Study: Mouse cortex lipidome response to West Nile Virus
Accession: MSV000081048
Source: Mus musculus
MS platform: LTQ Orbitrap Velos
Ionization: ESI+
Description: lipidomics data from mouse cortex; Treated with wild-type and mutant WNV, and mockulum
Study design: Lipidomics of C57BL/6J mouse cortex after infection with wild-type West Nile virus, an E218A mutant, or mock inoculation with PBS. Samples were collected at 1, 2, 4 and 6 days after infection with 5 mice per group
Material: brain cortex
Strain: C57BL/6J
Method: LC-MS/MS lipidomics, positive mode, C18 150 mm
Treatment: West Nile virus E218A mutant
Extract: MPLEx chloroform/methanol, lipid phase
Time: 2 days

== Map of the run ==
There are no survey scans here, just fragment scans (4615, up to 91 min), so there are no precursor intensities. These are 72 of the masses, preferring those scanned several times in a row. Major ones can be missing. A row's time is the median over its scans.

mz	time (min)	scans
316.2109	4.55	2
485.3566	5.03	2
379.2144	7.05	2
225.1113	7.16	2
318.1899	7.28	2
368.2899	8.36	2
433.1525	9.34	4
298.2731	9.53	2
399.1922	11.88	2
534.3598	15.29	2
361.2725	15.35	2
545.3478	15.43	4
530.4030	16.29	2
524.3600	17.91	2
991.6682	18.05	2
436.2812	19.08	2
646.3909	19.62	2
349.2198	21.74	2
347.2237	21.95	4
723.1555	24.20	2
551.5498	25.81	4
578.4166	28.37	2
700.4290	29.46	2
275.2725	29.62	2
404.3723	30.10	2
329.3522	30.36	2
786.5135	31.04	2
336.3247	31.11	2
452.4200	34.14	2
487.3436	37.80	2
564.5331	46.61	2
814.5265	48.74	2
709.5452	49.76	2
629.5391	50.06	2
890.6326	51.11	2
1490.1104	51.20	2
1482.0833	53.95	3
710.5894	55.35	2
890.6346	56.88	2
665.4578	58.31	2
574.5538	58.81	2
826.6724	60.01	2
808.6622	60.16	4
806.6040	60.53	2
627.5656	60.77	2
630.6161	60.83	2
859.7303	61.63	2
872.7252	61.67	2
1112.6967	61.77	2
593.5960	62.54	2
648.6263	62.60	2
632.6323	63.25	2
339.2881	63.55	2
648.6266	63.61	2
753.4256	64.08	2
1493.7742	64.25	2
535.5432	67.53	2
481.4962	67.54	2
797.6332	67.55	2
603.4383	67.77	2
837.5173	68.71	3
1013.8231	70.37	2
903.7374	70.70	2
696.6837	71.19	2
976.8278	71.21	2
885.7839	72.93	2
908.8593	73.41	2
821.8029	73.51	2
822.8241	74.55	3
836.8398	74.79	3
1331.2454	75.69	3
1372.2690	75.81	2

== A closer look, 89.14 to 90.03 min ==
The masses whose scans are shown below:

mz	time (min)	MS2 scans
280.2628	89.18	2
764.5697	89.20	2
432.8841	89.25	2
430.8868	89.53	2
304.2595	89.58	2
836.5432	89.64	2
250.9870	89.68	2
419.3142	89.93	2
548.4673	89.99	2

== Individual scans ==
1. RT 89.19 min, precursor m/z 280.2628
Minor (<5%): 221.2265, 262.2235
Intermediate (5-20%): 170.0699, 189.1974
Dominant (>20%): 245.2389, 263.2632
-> Ion formula probably C18H34NO+.

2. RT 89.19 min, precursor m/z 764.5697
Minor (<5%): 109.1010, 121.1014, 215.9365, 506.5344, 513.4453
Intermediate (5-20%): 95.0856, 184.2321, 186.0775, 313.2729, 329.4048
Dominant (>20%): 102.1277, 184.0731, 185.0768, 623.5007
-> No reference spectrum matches. No formula scored well. Low-mass fragments fit 102.1277 C6H16N+, 95.0856 C7H11+.

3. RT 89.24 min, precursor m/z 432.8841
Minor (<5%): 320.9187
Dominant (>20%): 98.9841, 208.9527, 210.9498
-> Likely inorganic or metal-containing ion. Confidence 0.80.

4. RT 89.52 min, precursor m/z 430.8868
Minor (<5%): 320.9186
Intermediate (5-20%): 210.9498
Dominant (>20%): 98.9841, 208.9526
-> Likely inorganic or metal-containing ion. Confidence 0.80.

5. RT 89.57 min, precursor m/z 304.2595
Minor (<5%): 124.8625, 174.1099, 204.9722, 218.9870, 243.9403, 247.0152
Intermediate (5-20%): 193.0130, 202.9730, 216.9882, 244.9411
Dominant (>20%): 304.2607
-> Composition C18H35NNaO+; not identified further. Another ion of the same compound would help confirm this.

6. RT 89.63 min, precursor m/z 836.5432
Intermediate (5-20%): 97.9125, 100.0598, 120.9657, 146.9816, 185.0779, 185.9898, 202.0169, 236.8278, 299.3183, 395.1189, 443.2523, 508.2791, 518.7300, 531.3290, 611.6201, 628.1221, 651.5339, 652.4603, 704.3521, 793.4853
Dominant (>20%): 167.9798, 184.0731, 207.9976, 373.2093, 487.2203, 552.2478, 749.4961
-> Ion formula probably C46H79NO10P+. Confidence 0.55.
Peak formulas, by exact mass:
- m/z 184.0731 C5H15NO4P+
- m/z 373.2093 C18H31NO7+•
- m/z 552.2478 C28H41O9P+•
- m/z 793.4853 C43H72NO10P+•

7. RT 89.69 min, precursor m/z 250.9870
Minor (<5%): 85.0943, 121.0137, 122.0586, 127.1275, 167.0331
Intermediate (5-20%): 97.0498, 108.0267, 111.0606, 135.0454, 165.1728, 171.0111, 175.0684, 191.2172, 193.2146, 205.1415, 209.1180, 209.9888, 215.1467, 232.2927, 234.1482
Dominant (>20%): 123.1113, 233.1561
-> Likely inorganic or metal-containing ion. A better scan would help confirm this. Confidence 0.78.

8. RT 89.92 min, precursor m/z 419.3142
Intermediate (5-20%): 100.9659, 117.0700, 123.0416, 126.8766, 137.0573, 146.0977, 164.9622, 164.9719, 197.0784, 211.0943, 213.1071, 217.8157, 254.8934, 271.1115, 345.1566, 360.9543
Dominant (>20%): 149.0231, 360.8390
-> Ion C26H43O4+, likely [M+H]+ of C26H42O4; structure open.

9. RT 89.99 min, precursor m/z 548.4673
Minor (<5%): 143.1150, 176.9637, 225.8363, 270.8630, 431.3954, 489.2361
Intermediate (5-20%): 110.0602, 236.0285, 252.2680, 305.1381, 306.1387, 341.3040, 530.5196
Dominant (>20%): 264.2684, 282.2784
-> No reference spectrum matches. Candidate ion formulas, none certain: C34H62NO4+, score 0.33. Low-mass fragments fit 110.0602 C6H8NO+.

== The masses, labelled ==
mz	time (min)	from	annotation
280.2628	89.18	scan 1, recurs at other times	tentatively C18H34NO+ (perhaps background, or a peak's tail)
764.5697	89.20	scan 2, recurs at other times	not assigned (perhaps background, or a peak's tail)
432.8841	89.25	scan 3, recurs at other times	probably an inorganic or metal-containing ion (perhaps background, or a peak's tail)
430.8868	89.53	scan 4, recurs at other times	probably an inorganic or metal-containing ion (perhaps background, or a peak's tail)
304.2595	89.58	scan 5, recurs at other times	probably C18H35NNaO+ (perhaps background, or a peak's tail)
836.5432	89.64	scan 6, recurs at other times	tentatively C46H79NO10P+ (perhaps background, or a peak's tail)
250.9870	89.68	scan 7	probably an inorganic or metal-containing ion
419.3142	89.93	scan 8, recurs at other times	probably C26H42O4 [M+H]+ (perhaps background, or a peak's tail)
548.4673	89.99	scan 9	not assigned